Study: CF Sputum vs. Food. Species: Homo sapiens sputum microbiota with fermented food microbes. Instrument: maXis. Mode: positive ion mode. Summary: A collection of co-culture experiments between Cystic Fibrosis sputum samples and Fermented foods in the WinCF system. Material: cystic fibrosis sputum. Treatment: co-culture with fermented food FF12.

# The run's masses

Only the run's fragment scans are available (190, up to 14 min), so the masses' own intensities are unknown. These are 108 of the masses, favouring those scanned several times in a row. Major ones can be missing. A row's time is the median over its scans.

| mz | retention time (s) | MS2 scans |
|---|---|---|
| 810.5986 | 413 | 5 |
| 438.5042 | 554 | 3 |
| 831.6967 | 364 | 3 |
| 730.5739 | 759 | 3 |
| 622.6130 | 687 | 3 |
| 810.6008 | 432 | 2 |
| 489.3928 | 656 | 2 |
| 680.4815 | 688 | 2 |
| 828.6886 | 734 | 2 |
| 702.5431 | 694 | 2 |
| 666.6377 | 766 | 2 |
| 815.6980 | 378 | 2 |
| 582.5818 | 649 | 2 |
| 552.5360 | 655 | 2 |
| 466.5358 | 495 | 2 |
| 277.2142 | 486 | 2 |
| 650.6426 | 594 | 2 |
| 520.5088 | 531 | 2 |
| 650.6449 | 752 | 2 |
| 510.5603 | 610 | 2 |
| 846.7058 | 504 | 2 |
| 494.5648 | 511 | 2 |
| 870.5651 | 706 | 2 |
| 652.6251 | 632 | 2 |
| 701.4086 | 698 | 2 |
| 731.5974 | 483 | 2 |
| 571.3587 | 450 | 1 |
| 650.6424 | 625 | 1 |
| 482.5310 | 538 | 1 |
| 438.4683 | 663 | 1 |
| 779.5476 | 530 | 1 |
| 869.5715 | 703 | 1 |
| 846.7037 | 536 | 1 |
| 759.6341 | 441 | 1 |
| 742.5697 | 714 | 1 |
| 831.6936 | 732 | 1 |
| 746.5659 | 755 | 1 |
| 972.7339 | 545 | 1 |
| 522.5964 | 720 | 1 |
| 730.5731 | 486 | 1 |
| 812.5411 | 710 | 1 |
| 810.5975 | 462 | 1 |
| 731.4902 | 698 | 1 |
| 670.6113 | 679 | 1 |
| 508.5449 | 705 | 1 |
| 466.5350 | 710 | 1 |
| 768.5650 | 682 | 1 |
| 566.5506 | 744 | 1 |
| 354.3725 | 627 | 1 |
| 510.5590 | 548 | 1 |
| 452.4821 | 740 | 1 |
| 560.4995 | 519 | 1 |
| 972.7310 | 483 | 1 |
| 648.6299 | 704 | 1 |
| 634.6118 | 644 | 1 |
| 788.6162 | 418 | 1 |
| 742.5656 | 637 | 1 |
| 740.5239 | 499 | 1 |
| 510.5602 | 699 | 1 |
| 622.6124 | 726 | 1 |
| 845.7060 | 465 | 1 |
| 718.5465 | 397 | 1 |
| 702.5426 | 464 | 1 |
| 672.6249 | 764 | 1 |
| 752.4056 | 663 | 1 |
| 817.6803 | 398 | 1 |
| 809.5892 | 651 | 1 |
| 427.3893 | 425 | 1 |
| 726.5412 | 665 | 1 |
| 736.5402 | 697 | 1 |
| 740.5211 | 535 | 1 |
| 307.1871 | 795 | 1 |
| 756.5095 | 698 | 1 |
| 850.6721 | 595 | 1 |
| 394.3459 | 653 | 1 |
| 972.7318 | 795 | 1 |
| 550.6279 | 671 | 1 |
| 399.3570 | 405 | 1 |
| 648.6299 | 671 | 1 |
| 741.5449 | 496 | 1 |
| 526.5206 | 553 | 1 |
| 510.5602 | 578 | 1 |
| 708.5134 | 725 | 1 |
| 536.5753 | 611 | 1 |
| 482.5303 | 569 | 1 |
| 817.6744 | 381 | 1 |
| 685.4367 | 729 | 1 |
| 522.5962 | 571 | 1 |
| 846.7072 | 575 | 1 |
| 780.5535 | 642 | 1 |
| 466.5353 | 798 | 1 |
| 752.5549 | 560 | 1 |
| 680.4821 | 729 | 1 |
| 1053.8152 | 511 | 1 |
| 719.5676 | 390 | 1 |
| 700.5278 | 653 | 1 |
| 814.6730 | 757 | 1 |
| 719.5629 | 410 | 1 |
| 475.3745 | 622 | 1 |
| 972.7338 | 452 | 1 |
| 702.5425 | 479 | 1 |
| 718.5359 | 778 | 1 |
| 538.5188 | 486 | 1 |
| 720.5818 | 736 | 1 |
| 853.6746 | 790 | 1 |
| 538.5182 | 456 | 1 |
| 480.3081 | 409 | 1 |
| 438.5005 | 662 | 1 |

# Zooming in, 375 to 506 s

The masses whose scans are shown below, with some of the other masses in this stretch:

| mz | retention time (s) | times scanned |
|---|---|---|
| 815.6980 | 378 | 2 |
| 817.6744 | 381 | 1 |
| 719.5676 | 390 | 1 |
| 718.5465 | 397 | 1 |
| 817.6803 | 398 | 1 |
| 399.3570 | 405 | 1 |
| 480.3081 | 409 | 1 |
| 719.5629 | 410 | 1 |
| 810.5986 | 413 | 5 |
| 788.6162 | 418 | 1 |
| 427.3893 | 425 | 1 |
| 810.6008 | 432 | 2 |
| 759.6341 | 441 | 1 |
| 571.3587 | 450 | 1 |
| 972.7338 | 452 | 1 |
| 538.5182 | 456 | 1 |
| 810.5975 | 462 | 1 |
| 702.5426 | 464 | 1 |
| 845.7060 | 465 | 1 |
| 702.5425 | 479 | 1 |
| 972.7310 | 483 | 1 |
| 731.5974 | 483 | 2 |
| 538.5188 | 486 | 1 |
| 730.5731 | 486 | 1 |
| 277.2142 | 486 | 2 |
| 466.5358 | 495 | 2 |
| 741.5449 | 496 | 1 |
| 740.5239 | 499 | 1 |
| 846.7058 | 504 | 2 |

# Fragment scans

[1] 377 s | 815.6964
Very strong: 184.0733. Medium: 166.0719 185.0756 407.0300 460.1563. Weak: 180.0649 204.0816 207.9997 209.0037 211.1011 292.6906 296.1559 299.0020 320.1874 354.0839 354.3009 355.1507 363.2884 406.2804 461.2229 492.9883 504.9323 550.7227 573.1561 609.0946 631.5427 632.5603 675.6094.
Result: SM 42:1;O2, C47H95N2O6P, [M+H]+; sphingomyelin by its class-specific fragments. Only the total of carbons and double bonds is known.
Peak formulas, by exact mass: 675.6094: C40H84O5P+ (C7H12N2O lost); 631.5427: C37H76O5P+ (C10H20N2O lost); 363.2884: C23H39O3+; 354.3009: C21H40NO3+; 180.0649: C9H10NO3+

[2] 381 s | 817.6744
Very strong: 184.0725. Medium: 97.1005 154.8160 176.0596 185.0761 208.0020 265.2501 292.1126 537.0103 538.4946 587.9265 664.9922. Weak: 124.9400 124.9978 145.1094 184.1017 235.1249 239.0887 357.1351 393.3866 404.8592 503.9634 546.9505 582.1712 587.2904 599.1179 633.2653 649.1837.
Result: Best ion formula, uncertain: C46H94N2O7P+. This scan alone may not settle the call.
Peak formulas, by exact mass: 393.3866: C25H49N2O+; 208.0020: C5H7NO6P+; 124.9978: C4HN2O3+; 97.1005: C7H13+

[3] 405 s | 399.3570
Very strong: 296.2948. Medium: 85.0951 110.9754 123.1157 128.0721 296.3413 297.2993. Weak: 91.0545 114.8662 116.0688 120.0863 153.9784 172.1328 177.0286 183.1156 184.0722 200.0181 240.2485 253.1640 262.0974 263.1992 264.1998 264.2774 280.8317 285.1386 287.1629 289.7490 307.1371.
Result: Ion C23H47N2O3+, likely [M+H]+ of C23H46N2O3; structure open. This scan alone may not settle the call.
Peak formulas, by exact mass: 296.2948: C19H38NO+ (C4H9NO2 lost); 172.1328: C9H18NO2+; 91.0545: C7H7+
Candidates for C23H46N2O3 [M+H]+, with the chance of each: pendecamaine, CCCCCCCCCCCCCCCC(=O)NCCC[N+](C)(C)CC(=O)[O-], p=35%; none of these, p=65%

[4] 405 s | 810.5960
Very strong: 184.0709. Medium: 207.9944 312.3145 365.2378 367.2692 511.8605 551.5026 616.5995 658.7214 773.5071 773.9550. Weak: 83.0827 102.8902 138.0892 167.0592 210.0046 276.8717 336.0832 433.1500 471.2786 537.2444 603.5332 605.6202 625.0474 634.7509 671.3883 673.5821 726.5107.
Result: Best ion formula, uncertain: C46H85NO8P+. This scan alone may not settle the call.

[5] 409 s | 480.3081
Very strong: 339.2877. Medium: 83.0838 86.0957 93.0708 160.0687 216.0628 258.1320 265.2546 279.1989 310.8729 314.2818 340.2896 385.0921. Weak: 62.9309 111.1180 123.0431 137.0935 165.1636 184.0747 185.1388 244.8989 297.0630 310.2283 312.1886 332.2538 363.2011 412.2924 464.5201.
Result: Best ion formula, uncertain: C23H47NO7P+.

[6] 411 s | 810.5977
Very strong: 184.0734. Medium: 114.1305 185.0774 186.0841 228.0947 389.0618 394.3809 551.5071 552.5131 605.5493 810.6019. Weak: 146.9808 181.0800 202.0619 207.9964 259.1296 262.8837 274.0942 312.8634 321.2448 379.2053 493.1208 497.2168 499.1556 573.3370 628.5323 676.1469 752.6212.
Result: Probably PC 38:4, C46H84NO8P, as [M+H]+. This scan alone may not settle the call.
Peak formulas, by exact mass: 810.6019: precursor; 628.5323: C40H70NO4+ (C6H15O4P lost); 605.5493: C39H73O4+; 552.5131: C38H66NO+; 551.5071: C38H65NO+•; 259.1296: C9H24O6P+

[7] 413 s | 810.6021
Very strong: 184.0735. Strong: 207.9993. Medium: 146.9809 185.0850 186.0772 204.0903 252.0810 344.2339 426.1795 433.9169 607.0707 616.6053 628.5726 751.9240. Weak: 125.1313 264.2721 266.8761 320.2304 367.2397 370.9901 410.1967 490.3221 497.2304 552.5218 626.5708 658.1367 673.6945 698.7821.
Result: Probably PC 38:4, C46H84NO8P, as [M+H]+.
Peak formulas, by exact mass: 626.5708: C38H76NO5+ (C8H9O3P lost); 616.6053: C41H78NO2+ (C5H7O6P lost); 426.1795: C21H31O7P+•; 367.2397: C21H36O3P+; 344.2339: C18H35NO3P+; 252.0810: C19H10N+

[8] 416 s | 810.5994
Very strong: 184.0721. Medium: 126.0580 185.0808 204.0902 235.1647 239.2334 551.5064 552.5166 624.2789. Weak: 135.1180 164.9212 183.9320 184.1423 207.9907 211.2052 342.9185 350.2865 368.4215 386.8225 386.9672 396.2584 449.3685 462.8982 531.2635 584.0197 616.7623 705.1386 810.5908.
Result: The ion is C44H86NNaO8P+. This ion alone may not settle the call.

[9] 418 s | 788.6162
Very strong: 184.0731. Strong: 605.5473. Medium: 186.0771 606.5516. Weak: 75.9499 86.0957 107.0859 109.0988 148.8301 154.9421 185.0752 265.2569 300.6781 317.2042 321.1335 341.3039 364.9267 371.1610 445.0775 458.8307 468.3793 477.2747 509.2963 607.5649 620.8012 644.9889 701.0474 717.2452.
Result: phosphatidylcholine; PC 36:1; C44H86NO8P; [M+H]+.
Peak formulas, by exact mass: 607.5649: C39H75O4+ (C5H12NO4P lost); 371.1610: C18H28O6P+; 341.3039: C21H41O3+; 107.0859: C8H11+; 86.0957: C5H12N+

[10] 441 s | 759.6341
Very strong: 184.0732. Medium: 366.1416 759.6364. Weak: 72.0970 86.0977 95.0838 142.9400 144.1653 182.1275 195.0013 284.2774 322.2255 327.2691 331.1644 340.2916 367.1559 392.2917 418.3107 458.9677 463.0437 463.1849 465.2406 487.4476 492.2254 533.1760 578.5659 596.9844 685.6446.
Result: [M+H]+ of SM 38:1;O2, C43H87N2O6P (rule-based lipid annotation).
Peak formulas, by exact mass: 759.6364: precursor; 578.5659: C41H72N+; 418.3107: C22H45NO4P+; 392.2917: C20H43NO4P+; 327.2691: C23H35O+

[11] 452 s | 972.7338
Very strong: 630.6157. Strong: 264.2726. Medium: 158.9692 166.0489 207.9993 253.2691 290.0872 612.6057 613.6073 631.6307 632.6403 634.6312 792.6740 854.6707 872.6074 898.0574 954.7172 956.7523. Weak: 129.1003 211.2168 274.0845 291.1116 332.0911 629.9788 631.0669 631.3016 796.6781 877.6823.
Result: The ion is C54H102NO13+.

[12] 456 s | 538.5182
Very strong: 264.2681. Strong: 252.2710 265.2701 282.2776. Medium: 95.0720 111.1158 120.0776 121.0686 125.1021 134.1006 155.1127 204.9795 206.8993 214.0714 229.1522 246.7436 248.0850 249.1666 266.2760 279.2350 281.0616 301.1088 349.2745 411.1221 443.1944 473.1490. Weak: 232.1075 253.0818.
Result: Cer 18:1;O2/16:0, C34H67NO3, [M+H]+; ceramide by its class-specific fragments. Double-bond positions are not determined.
Peak formulas, by exact mass: 264.2681: C18H34N+

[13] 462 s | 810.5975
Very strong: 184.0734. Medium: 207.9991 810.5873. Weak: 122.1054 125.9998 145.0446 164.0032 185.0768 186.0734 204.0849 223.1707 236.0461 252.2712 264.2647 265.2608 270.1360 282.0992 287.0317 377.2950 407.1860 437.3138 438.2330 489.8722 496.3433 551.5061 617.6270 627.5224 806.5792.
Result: Probably PC 38:4, C46H84NO8P, as [M+H]+.
Peak formulas, by exact mass: 551.5061: C35H67O4+

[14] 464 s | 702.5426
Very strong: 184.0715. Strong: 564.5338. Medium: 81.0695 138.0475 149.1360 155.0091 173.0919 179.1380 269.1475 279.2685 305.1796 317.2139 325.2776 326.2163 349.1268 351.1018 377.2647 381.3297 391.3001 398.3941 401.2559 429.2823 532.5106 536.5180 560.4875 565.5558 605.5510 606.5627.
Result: Best ion formula, uncertain: C39H77NO7P+.

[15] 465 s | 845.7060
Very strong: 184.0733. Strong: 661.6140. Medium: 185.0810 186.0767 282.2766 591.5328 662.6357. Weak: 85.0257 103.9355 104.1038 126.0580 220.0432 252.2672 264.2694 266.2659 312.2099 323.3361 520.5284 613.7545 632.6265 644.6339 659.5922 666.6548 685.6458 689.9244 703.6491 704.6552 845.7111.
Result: Best ion formula, uncertain: C48H98N2O7P+. This scan alone may not settle the call.
Peak formulas, by exact mass: 845.7111: precursor; 704.6552: C45H86NO4+; 666.6548: C46H84NO+; 661.6140: C43H81O4+; 644.6339: C43H82NO2+; 264.2694: C18H34N+; 185.0810: C9H13O4+

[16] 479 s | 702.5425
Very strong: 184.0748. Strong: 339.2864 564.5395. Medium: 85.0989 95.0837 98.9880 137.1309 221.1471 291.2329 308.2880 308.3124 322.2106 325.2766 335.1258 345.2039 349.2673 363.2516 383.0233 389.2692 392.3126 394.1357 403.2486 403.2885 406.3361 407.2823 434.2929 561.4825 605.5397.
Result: Formula only (level 4): ion C39H77NO7P+; adduct uncertain.
Peak formulas, by exact mass: 605.5397: C38H71NO4+•; 345.2039: C14H34O7P+; 335.1258: C14H24O7P+; 325.2766: C23H35N+•; 291.2329: C19H31O2+

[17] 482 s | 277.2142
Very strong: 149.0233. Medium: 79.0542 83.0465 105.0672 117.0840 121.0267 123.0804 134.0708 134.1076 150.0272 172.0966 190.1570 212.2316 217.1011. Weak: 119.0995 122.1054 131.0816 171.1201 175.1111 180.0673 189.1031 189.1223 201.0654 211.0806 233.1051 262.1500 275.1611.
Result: Low-mass fragments fit 134.0708 C7H8N3+, 131.0816 C5H11N2O2+, 79.0542 C6H7+.

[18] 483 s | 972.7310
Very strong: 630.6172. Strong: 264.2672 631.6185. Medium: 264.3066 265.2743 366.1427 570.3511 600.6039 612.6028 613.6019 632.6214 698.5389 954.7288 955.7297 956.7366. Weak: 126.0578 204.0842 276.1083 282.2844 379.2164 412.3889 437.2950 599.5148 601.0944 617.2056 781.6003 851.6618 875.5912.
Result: Probably Hex2Cer 42:2;O2, C54H101NO13, as [M+H]+.

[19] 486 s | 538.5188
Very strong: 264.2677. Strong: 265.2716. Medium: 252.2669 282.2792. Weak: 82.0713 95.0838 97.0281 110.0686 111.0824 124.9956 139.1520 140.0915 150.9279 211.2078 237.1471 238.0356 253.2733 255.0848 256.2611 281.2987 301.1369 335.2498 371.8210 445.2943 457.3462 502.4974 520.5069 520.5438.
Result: Cer 18:1;O2/16:0, C34H67NO3, [M+H]+; ceramide by its class-specific fragments.
Peak formulas, by exact mass: 502.4974: C34H64NO+ (2 H2O lost); 282.2792: C18H36NO+; 264.2677: C18H34N+; 97.0281: C5H5O2+

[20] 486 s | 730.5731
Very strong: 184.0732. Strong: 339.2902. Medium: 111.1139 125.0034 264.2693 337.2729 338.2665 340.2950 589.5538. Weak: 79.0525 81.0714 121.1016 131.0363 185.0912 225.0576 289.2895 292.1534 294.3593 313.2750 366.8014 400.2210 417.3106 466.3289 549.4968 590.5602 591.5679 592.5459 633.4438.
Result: Best ion formula, uncertain: C41H81NO7P+. Likely class: Glycerophospholipids.
Peak formulas, by exact mass: 592.5459: C34H75NO4P+ (C7H6O3 lost); 589.5538: C39H73O3+ (C2H8NO4P lost); 466.3289: C23H49NO6P+; 339.2902: C21H39O3+; 337.2729: C21H37O3+; 313.2750: C19H37O3+; 292.1534: C16H22NO4+; 289.2895: C21H37+; 264.2693: C18H34N+; 121.1016: C9H13+

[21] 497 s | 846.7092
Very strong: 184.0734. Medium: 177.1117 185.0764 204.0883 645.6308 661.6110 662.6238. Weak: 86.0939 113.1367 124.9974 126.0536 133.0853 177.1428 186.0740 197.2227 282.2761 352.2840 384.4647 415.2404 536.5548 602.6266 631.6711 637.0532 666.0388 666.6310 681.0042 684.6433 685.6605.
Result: Best ion formula, uncertain: C48H98N2O7P+. The selected precursor is its M+1 isotope peak.

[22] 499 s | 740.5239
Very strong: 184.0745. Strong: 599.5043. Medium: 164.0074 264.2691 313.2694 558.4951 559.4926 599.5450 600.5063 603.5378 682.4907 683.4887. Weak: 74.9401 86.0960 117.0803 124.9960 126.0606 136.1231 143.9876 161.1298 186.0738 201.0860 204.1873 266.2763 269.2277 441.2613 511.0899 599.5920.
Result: The ion is C41H75NO8P+. Likely class: Glycerophospholipids.
Peak formulas, by exact mass: 683.4887: C38H70NO7P+•; 603.5378: C39H71O4+ (C2H4NO4P lost); 599.5043: C39H67O4+ (C2H8NO4P lost); 441.2613: C20H42O8P+; 269.2277: C20H29+; 264.2691: C18H34N+; 86.0960: C5H12N+

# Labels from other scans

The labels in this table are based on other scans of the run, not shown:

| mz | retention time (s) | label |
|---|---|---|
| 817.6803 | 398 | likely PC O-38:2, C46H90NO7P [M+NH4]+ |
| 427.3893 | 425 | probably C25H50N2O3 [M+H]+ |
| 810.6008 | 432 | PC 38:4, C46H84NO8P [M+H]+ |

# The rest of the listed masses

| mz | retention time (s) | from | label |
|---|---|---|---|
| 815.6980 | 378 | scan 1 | SM 42:1;O2, C47H95N2O6P [M+H]+ |
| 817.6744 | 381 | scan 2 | tentatively C46H94N2O7P+ |
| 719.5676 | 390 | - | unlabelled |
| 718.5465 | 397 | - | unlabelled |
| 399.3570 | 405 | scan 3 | probably C23H46N2O3 [M+H]+ |
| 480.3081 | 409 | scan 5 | tentatively C23H47NO7P+ |
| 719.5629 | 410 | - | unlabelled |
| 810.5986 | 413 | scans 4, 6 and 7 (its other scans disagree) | likely PC 38:4, C46H84NO8P [M+H]+ |
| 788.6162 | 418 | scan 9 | PC 36:1, C44H86NO8P [M+H]+ |
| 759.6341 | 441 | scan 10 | SM 38:1;O2, C43H87N2O6P [M+H]+ |
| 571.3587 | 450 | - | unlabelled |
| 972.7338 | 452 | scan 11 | probably C54H102NO13+ |
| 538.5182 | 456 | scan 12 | Cer 18:1;O2/16:0, C34H67NO3 [M+H]+ |
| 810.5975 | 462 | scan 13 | likely PC 38:4, C46H84NO8P [M+H]+ |
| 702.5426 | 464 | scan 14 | tentatively C39H77NO7P+ |
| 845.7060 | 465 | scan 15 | tentatively C48H98N2O7P+ |
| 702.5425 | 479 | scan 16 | C39H77NO7P+ |
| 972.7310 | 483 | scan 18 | likely Hex2Cer 42:2;O2, C54H101NO13 [M+H]+ |
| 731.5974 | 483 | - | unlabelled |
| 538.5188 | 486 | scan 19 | Cer 18:1;O2/16:0, C34H67NO3 [M+H]+ |
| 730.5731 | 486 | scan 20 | tentatively C41H81NO7P+ |
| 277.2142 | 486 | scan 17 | unlabelled |
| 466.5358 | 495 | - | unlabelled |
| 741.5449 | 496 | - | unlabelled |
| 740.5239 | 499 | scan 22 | C41H75NO8P+ |
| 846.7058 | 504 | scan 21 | perhaps an isotope peak of C48H98N2O7P+ |